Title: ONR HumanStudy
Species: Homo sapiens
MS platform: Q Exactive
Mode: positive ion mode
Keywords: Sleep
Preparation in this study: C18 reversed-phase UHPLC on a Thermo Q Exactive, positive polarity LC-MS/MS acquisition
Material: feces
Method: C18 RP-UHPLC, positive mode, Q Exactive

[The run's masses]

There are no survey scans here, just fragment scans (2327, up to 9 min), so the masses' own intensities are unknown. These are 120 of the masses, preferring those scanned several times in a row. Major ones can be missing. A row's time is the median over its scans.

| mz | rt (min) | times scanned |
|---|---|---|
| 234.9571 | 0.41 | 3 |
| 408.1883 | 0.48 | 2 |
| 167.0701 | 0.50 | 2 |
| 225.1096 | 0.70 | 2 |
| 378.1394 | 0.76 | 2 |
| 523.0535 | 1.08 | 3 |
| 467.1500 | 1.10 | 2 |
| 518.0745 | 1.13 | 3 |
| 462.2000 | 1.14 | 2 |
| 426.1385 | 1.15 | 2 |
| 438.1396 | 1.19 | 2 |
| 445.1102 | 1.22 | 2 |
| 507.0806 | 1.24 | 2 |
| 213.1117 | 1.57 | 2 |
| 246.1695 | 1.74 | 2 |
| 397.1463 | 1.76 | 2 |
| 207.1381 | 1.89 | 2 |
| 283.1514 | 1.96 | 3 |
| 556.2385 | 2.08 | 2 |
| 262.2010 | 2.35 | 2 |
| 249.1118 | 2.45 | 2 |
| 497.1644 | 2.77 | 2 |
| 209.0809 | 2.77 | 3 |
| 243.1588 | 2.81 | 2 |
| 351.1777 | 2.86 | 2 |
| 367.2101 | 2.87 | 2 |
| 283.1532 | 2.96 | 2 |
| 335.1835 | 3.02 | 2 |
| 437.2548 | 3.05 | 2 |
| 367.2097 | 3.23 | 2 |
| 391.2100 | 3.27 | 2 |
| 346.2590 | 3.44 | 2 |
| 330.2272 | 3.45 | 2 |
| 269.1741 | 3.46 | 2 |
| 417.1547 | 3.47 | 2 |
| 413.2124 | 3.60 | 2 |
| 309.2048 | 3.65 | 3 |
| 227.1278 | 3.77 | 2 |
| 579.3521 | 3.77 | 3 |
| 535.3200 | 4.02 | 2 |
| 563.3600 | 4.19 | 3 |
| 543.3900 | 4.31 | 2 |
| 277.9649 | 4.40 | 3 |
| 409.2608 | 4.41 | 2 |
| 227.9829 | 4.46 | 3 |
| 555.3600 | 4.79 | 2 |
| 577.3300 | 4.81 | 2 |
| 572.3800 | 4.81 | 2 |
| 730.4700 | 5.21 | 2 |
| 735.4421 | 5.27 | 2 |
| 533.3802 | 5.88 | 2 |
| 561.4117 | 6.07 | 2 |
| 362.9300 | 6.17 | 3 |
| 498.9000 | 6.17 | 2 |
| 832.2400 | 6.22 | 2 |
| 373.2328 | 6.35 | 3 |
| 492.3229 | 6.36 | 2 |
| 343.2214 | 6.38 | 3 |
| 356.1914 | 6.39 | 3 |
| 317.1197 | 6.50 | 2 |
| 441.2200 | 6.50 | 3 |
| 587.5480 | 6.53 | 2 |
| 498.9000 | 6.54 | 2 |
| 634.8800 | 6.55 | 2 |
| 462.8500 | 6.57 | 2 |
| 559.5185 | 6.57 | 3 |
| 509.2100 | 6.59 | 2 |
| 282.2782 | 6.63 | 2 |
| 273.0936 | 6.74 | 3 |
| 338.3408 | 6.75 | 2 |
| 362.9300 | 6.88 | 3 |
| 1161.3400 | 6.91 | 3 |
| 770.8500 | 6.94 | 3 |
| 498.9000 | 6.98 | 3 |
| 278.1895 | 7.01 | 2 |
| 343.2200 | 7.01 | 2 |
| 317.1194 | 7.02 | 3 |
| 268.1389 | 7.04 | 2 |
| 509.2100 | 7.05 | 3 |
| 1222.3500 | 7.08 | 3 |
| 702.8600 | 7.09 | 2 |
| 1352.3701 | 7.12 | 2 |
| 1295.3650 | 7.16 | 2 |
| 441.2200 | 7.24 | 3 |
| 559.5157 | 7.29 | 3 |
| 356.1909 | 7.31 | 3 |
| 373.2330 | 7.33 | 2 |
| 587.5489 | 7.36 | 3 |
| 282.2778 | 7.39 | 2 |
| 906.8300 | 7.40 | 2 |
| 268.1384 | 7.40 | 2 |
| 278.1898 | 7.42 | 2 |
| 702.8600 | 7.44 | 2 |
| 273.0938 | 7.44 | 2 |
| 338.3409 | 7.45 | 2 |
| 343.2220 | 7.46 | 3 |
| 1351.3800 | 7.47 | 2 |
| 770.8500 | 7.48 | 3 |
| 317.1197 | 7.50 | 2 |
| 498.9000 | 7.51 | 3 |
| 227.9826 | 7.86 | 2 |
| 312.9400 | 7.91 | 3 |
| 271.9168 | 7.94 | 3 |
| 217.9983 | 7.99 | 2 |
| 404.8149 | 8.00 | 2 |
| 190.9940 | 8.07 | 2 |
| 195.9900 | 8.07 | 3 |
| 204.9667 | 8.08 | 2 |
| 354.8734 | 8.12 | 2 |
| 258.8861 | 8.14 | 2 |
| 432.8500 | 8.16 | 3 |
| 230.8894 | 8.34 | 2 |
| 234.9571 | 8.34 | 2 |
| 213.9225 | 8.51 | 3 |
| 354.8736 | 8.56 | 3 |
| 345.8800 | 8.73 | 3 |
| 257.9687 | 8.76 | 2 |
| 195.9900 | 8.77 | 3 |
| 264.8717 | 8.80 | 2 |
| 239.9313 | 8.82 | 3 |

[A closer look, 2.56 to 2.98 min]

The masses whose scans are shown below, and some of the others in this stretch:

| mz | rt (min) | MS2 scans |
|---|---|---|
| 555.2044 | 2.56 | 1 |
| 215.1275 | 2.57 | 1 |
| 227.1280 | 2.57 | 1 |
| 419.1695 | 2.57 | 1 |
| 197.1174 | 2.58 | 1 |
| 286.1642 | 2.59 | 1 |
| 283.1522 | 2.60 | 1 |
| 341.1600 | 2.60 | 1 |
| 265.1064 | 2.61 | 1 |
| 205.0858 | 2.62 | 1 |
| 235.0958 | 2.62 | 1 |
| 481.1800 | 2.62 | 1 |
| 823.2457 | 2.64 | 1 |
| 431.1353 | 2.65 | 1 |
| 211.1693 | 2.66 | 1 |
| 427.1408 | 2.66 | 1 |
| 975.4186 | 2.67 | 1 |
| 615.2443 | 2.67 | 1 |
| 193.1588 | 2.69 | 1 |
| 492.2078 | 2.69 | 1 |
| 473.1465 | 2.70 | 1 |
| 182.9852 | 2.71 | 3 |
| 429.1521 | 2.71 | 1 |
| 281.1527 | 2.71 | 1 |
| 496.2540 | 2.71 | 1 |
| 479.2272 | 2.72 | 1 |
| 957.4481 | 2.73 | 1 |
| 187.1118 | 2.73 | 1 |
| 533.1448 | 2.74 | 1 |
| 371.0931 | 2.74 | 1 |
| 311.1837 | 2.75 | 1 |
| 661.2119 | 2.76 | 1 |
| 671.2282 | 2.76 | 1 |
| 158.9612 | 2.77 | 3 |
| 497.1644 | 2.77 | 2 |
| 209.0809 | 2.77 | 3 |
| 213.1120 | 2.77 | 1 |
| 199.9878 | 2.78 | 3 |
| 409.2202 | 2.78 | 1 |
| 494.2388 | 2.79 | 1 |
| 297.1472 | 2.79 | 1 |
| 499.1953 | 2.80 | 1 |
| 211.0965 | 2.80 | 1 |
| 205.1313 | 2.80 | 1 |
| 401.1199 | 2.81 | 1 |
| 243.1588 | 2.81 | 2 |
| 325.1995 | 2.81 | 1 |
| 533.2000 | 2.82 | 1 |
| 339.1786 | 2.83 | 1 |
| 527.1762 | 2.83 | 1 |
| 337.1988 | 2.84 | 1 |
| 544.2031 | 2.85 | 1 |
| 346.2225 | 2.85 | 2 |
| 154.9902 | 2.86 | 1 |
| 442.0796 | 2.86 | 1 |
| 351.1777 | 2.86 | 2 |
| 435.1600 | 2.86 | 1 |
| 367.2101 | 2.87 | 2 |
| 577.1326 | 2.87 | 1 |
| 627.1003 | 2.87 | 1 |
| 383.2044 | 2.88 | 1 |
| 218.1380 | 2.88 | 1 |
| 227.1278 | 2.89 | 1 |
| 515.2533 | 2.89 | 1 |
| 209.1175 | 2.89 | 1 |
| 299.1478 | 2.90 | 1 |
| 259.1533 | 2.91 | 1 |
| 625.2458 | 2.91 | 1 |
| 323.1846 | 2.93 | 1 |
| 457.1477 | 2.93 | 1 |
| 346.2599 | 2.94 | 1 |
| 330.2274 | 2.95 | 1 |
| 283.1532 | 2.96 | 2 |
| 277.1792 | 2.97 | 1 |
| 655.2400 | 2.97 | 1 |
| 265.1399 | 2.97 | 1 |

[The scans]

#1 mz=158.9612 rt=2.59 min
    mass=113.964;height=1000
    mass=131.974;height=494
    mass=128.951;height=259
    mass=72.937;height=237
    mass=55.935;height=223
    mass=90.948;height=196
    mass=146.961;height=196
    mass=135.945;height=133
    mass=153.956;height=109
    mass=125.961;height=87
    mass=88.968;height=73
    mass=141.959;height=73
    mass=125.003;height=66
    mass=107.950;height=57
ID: Reads as inorganic or metal-containing ion.

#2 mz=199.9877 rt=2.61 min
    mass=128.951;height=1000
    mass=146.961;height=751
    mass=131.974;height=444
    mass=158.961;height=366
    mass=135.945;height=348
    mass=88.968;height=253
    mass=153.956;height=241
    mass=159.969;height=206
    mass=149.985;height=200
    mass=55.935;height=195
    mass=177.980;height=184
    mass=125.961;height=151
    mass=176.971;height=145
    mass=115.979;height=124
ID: Reads as inorganic or metal-containing ion.

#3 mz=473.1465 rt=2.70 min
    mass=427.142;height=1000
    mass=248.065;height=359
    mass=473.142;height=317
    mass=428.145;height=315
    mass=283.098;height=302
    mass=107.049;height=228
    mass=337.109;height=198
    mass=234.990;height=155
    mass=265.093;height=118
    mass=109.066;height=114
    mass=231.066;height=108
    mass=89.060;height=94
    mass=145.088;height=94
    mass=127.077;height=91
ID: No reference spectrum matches. No confident formula. Precursor loses CH2O2 to 427.142. Small ions: 127.077 C7H11O2+, 109.066 C7H9O+, 89.060 C4H9O2+.

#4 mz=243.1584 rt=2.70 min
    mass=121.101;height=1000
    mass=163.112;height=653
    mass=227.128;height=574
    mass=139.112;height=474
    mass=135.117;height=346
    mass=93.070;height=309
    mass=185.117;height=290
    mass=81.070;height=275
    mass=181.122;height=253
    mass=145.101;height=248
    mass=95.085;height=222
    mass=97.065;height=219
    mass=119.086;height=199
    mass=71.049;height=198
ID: C13H23O4+; most likely C13H22O4 as [M+H]+. No structure assigned.

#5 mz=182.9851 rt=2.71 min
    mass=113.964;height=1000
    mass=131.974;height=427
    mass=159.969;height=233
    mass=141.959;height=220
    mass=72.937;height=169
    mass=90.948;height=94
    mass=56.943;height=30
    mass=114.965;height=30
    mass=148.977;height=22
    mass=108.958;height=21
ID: Reads as inorganic or metal-containing ion.

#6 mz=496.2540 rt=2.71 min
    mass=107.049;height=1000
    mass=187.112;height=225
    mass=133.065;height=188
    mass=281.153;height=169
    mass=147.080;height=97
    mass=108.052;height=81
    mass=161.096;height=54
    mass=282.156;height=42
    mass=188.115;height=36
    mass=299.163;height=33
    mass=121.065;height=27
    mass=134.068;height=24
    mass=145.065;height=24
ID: Tentatively OCC1OC(OC(CCc2ccc(O)cc2)CC(O)CCc2ccc(O)cc2)C(O)C(O)C1O or a related isomer (C25H34O9, [M+NH4]+).

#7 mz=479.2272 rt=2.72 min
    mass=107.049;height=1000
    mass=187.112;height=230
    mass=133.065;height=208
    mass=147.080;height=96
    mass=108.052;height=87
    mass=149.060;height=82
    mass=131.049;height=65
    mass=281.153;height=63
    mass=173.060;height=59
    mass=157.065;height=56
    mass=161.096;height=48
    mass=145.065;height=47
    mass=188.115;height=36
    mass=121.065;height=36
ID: Elutes with scan 6, and the two masses fit one molecule, C25H34O9, as [M+NH4]+ there and [M+H]+ here. Tentatively OCC1OC(OC(CCc2ccc(O)cc2)CC(O)CCc2ccc(O)cc2)C(O)C(O)C1O or a related isomer (C25H34O9, [M+H]+).

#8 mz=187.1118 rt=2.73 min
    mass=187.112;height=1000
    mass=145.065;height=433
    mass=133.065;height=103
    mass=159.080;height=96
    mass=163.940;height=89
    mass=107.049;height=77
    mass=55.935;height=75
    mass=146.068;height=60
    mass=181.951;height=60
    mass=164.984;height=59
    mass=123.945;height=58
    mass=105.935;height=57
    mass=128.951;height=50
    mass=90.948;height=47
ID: Composition C13H15O+; not identified further. A better scan would help confirm this.

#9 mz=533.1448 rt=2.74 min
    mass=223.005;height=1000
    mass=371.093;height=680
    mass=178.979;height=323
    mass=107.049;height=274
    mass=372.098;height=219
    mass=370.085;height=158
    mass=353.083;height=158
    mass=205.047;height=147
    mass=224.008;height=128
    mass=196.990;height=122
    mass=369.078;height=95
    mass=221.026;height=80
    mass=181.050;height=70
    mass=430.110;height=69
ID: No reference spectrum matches. No confident formula. Precursor loses C6H10O5 to 371.093, C6H12O6 to 353.083.

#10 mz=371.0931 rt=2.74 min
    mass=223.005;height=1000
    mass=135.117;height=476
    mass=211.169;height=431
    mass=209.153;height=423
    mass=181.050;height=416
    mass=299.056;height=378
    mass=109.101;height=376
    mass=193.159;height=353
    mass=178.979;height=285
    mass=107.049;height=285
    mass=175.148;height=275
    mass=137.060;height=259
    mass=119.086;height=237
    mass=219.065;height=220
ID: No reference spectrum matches. Formula candidates: C15H24NaO5S2+ 0.14. Small ions: 135.117 C10H15+, 119.086 C9H11+, 109.101 C8H13+.

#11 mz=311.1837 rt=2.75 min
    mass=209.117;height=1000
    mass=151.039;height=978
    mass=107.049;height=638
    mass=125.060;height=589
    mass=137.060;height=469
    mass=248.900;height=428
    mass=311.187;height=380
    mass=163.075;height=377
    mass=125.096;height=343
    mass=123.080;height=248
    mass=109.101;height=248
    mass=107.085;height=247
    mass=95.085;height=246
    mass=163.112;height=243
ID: Best ion formula, uncertain: C17H27O5+.

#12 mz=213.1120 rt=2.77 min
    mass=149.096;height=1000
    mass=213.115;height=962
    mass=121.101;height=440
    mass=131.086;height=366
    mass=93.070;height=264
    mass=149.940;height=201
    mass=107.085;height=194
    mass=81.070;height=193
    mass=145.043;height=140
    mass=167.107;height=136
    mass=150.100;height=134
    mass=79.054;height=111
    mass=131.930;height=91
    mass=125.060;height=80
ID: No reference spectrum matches. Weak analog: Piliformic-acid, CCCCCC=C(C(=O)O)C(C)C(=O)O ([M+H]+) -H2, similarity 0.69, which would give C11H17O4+. Formula candidates: C11H17O4+ 0.85. Top candidate: [M+H]+ of C11H16O4. Precursor loses CH2O2 to 167.107, CH2O2 + H2O to 149.096, C5H8O4 to 81.070. Small ions: 121.101 C9H13+, 107.085 C8H11+, 93.070 C7H9+, 81.070 C6H9+, 79.054 C6H7+.

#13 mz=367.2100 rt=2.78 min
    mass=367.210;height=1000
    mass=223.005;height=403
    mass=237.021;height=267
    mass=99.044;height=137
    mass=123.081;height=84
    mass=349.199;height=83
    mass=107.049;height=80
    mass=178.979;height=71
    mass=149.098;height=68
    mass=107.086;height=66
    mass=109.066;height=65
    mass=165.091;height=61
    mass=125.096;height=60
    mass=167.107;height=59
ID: C20H31O6+; most likely C20H30O6 as [M+H]+. No structure assigned. A better scan would help confirm this.

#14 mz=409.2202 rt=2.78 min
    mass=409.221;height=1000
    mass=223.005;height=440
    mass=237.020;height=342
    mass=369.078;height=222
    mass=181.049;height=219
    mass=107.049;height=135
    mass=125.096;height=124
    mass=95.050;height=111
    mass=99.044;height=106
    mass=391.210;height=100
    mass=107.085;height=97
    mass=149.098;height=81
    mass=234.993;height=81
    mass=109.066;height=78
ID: C20H34NaO7+; most likely C20H34O7 as [M+Na]+. No structure assigned. A better scan would help confirm this.

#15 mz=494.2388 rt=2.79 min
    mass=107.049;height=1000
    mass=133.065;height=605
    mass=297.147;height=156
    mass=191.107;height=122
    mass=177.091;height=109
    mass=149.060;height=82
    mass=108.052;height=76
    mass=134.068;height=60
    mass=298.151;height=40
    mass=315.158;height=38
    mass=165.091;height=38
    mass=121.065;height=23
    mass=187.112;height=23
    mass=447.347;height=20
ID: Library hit: 1,7-bis(4-hydroxyphenyl)-5-[(2R,3R,4S,5S,6R)-3,4,5-trihydroxy-6-(hydroxymethyl)oxan-2-yl]oxyheptan-3-one; C25H32O9; [M+NH4]+; O=C(CCc1ccc(O)cc1)CC(CCc1ccc(O)cc1)OC1OC(CO)C(O)C(O)C1O. Stereochemistry is not determined. (Diarylheptanoids)

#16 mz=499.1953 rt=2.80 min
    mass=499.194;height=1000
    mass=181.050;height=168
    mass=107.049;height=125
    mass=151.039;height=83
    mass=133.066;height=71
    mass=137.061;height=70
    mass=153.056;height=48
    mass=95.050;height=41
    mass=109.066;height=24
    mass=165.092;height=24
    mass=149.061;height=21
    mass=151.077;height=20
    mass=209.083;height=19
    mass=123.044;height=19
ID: Comes out with scan 15, and together they fit one molecule, C25H32O9, as [M+NH4]+ there and [M+Na]+ here. So this ion is probably C25H32NaO9+.

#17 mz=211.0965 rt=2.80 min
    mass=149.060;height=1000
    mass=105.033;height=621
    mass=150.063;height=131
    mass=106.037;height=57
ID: [M+H]+ of C11H14O4, probably 2-(2-Hydroxyethoxy)ethyl benzoate, O=C(OCCOCCO)c1ccccc1.
Chance of each structure for C11H14O4 [M+H]+: 2-(2-Hydroxyethoxy)ethyl benzoate, O=C(OCCOCCO)c1ccccc1: 0.76 | other: 0.24

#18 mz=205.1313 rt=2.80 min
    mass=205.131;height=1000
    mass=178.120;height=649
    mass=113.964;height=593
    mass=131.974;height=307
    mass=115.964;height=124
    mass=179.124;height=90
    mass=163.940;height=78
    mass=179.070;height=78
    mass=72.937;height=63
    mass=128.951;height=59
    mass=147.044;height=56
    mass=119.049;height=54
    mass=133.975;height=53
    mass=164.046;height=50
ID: Composition C10H18N2NaO+; not identified further. A better scan would help confirm this.

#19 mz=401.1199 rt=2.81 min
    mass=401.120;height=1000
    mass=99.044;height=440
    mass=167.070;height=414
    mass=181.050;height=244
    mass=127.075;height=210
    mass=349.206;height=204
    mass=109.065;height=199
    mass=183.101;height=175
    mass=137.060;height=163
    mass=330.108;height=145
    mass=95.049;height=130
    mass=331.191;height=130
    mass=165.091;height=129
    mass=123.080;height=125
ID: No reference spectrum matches. Formula candidates: C21H21O8+ 0.16; C19H20F3O6+ 0.12; C16H21N2O10+ 0.10.

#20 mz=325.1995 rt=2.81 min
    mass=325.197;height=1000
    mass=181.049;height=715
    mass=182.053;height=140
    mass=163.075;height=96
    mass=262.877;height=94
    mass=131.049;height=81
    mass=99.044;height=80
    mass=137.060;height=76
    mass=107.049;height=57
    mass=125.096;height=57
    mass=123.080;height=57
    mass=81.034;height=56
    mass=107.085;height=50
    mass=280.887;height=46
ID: Best ion formula, uncertain: C18H29O5+. A better scan would help confirm this.

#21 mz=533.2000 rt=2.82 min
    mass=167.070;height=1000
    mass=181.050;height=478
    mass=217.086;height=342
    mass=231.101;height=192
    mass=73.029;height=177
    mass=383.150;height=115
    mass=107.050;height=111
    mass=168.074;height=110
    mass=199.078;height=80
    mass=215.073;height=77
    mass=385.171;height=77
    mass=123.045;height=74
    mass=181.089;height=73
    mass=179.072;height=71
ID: Best ion formula, uncertain: C27H33O11+.

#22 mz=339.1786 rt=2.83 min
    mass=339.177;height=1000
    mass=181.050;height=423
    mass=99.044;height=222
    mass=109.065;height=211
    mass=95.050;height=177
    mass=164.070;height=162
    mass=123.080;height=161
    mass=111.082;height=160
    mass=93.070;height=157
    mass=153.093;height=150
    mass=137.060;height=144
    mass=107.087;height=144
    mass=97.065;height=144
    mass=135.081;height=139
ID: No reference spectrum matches. No confident formula. Small ions: 111.082 C7H11O+, 107.087 C8H11+, 93.070 C7H9+.

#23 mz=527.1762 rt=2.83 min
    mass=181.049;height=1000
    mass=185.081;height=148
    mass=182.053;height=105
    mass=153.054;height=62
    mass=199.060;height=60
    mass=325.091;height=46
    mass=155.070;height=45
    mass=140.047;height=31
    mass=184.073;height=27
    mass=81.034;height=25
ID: Tentatively COc1cc(C(=O)OCC2OC(Oc3cc(OC)c(OC)c(OC)c3)C(O)C(O)C2O)cc(OC)c1O or a related isomer (C24H30O13, [M+H]+).
Chance of each structure for C24H30O13 [M+H]+: COc1cc(C(=O)OCC2OC(Oc3cc(OC)c(OC)c(OC)c3)C(O)C(O)C2O)cc(OC)c1O: 0.12 | COc1cc(OC)c(OC2OC(COC(=O)c3cc(OC)c(O)c(OC)c3)C(O)C(O)C2O)c(OC)c1 (in silico): 0.04 | other: 0.84

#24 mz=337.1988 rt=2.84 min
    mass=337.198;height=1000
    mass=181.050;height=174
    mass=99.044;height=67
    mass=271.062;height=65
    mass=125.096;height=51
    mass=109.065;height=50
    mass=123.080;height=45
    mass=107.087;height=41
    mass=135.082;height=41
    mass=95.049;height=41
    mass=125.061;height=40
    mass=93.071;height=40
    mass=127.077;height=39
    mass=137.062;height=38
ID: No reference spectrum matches. No confident formula. Small ions: 125.061 C7H9O2+, 107.087 C8H11+, 93.071 C7H9+.

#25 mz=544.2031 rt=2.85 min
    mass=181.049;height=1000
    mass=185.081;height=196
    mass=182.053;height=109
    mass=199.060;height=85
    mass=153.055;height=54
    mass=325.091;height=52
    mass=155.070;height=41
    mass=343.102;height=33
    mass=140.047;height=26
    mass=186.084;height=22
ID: Comes out with scan 23, and the two masses fit one molecule, C24H30O13, as [M+H]+ there and [M+NH4]+ here. Tentatively COc1cc(C(=O)OCC2OC(Oc3cc(OC)c(OC)c(OC)c3)C(O)C(O)C2O)cc(OC)c1O or a related isomer (C24H30O13, [M+NH4]+). Class: Tannins.
Chance of each structure for C24H30O13 [M+NH4]+: COc1cc(C(=O)OCC2OC(Oc3cc(OC)c(OC)c(OC)c3)C(O)C(O)C2O)cc(OC)c1O: 0.38 | other: 0.62

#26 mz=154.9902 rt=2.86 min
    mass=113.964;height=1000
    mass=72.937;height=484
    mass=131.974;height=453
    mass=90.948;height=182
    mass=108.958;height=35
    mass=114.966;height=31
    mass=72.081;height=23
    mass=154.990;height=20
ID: Reads as inorganic or metal-containing ion.

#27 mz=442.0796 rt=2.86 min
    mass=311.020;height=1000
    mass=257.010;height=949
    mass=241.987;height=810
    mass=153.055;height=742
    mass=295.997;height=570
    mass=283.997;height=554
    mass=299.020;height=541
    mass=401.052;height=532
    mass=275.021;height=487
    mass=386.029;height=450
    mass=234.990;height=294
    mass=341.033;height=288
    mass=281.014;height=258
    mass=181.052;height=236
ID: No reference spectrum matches. Formula candidates: C18H20NO10S+ 0.28.

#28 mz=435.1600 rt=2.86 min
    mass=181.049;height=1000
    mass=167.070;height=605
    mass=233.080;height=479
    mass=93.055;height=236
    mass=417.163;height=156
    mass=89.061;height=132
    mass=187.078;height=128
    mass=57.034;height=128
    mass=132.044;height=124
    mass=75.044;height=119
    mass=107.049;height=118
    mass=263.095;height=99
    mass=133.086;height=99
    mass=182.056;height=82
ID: C22H27O9+; most likely C22H26O9 as [M+H]+. No structure assigned. A better scan would help confirm this.
Chance of each structure for C22H26O9 [M+H]+: Ciwujiatone, COc1cc(C(=O)C2COC(c3cc(OC)c(O)c(OC)c3)C2CO)cc(OC)c1O: 0.32 | other: 0.68

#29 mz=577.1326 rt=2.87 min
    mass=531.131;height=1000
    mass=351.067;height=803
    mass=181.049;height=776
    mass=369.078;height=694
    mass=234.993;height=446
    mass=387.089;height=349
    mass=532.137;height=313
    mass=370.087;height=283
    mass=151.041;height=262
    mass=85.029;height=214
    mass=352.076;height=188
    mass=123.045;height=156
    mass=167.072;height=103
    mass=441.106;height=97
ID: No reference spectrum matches. No confident formula. Precursor loses CH2O2 to 531.131. Small ions: 85.029 C4H5O2+.

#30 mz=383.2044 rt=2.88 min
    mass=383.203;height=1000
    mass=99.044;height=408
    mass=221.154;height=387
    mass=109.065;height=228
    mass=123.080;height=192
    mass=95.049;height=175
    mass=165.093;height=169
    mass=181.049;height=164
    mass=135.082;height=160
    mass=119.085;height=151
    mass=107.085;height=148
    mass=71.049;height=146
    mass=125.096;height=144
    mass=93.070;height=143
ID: Best ion formula, uncertain: C20H31O7+. A better scan would help confirm this.

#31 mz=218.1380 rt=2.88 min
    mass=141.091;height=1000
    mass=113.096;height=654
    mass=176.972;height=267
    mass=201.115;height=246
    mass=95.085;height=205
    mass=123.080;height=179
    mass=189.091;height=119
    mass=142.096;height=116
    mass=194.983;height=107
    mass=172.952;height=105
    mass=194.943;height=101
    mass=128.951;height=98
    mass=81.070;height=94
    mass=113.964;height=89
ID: Composition C10H20NO4+; not identified further. A better scan would help confirm this.

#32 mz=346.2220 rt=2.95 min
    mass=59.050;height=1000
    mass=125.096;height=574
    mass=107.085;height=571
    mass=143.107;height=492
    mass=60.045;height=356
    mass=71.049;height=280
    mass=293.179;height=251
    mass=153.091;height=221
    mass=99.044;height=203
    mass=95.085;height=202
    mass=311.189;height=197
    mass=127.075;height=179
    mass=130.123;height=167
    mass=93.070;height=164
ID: Best ion formula, uncertain: C17H32NO6+.

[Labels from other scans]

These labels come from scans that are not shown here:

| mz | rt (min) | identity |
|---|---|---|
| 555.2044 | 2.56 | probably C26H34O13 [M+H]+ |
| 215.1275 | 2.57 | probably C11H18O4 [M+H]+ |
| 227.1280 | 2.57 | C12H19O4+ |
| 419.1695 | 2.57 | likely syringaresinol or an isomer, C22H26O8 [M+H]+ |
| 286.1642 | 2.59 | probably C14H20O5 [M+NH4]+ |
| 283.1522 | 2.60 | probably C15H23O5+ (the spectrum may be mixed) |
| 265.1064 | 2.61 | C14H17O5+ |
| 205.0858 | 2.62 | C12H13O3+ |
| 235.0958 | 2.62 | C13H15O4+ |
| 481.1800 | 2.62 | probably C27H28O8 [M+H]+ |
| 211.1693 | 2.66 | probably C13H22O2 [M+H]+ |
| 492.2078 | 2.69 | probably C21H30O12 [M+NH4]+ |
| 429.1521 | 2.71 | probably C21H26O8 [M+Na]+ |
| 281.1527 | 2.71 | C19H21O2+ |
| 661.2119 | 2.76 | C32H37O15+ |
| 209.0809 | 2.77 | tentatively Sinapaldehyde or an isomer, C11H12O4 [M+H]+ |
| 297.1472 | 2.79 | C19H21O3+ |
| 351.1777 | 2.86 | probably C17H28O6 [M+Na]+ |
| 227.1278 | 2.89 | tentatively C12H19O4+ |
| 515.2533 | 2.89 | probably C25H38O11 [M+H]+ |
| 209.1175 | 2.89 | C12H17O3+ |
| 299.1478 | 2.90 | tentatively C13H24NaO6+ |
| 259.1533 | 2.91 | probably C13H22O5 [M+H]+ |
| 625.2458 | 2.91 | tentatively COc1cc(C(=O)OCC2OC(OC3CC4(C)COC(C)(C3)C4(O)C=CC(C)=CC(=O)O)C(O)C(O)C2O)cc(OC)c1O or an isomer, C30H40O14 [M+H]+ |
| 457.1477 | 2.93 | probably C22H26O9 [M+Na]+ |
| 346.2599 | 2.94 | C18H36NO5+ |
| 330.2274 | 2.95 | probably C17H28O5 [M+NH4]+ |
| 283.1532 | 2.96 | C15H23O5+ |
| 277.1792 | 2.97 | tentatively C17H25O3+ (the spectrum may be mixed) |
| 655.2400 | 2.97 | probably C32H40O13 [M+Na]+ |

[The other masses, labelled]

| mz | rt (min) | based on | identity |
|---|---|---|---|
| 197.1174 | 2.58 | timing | probably [M+H-H2O]+ of the molecule that gives 215.1275 (C11H18O4) |
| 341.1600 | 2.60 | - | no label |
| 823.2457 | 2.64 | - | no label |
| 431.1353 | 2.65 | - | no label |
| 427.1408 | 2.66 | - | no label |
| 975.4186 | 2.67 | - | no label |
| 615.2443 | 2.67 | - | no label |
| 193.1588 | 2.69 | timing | probably [M+H-H2O]+ of the molecule that gives 211.1693 (C13H22O2) |
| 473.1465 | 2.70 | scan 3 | no label |
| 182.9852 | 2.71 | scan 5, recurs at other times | probably an inorganic or metal-containing ion (perhaps background, or a peak's tail) |
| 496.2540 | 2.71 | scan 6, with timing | probably [M+NH4]+ of the molecule that gives 479.2272 (C25H34O9) |
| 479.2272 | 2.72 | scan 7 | tentatively OCC1OC(OC(CCc2ccc(O)cc2)CC(O)CCc2ccc(O)cc2)C(O)C(O)C1O or an isomer, C25H34O9 [M+H]+ |
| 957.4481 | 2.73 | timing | probably [2M+H]+ of the molecule that gives 479.2272 (C25H34O9) |
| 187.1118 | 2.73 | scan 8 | probably C13H15O+ |
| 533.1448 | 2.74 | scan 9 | no label |
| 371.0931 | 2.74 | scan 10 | no label |
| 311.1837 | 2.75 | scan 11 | tentatively C17H27O5+ |
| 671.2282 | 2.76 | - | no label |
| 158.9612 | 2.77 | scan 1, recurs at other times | probably an inorganic or metal-containing ion (perhaps background, or a peak's tail) |
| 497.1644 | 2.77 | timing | probably [M+Na]+ of the molecule that gives 492.2078 (C21H30O12) |
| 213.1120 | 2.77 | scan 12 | no label |
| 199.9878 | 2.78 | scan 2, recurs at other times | probably an inorganic or metal-containing ion (perhaps background, or a peak's tail) |
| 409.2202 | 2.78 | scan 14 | probably C20H34O7 [M+Na]+ |
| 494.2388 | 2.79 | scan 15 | putatively 1,7-bis(4-hydroxyphenyl)-5-[(2R,3R,4S,5S,6R)-3,4,5-trihydroxy-6-(hydroxymethyl)oxan-2-yl]oxyheptan-3-one or an isomer, C25H32O9 [M+NH4]+ |
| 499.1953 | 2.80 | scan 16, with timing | probably [M+Na]+ of the molecule that gives 494.2388 (C25H32O9) |
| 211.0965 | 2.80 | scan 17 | likely 2-(2-Hydroxyethoxy)ethyl benzoate, C11H14O4 [M+H]+, usually a lab contaminant |
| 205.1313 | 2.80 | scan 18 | probably C10H18N2NaO+ |
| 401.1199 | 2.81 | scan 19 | no label |
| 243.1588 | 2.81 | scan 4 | probably C13H22O4 [M+H]+ |
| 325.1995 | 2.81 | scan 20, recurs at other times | tentatively C18H29O5+ (perhaps background, or a peak's tail) |
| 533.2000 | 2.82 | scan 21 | tentatively C27H33O11+ |
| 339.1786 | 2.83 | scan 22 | no label |
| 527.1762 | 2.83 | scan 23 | tentatively COc1cc(C(=O)OCC2OC(Oc3cc(OC)c(OC)c(OC)c3)C(O)C(O)C2O)cc(OC)c1O or an isomer, C24H30O13 [M+H]+ |
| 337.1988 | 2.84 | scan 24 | no label |
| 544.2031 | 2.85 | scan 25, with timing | probably [M+NH4]+ of the molecule that gives 527.1762 (C24H30O13) |
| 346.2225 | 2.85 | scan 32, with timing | probably [M+NH4]+ of the molecule that gives 351.1777 (C17H28O6) |
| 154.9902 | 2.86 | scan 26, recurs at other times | probably an inorganic or metal-containing ion (perhaps background, or a peak's tail) |
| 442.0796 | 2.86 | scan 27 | no label |
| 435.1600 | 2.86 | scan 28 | probably C22H26O9 [M+H]+ |
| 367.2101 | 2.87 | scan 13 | probably C20H30O6 [M+H]+ |
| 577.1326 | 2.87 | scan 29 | no label |
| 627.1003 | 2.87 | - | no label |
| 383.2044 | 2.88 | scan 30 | tentatively C20H31O7+ |
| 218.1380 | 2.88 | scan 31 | probably C10H20NO4+ |
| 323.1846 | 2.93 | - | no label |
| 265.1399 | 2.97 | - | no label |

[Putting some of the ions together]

- At 2.57 min, 2 masses probably come from one molecule, C11H18O4: 215.1275 [M+H]+ and 197.1174 [M+H-H2O]+.
- At 2.66 min, 2 masses probably come from one molecule, C13H22O2: 211.1693 [M+H]+ and 193.1588 [M+H-H2O]+.
- At 2.69 min, 2 masses probably come from one molecule, C21H30O12: 492.2078 [M+NH4]+ and 497.1644 [M+Na]+.
- At 2.72 min, 3 masses probably come from one molecule, tentatively OCC1OC(OC(CCc2ccc(O)cc2)CC(O)CCc2ccc(O)cc2)C(O)C(O)C1O or an isomer (C25H34O9): 479.2272 [M+H]+, 496.2540 [M+NH4]+ and 957.4481 [2M+H]+.
- At 2.79 min, 2 masses probably come from one molecule, putatively 1,7-bis(4-hydroxyphenyl)-5-[(2R,3R,4S,5S,6R)-3,4,5-trihydroxy-6-(hydroxymethyl)oxan-2-yl]oxyheptan-3-one or an isomer (C25H32O9): 494.2388 [M+NH4]+ and 499.1953 [M+Na]+.
- At 2.83 min, 2 masses probably come from one molecule, tentatively COc1cc(C(=O)OCC2OC(Oc3cc(OC)c(OC)c(OC)c3)C(O)C(O)C2O)cc(OC)c1O or an isomer (C24H30O13): 527.1762 [M+H]+ and 544.2031 [M+NH4]+.
- At 2.86 min, 2 masses probably come from one molecule, C17H28O6: 351.1777 [M+Na]+ and 346.2225 [M+NH4]+.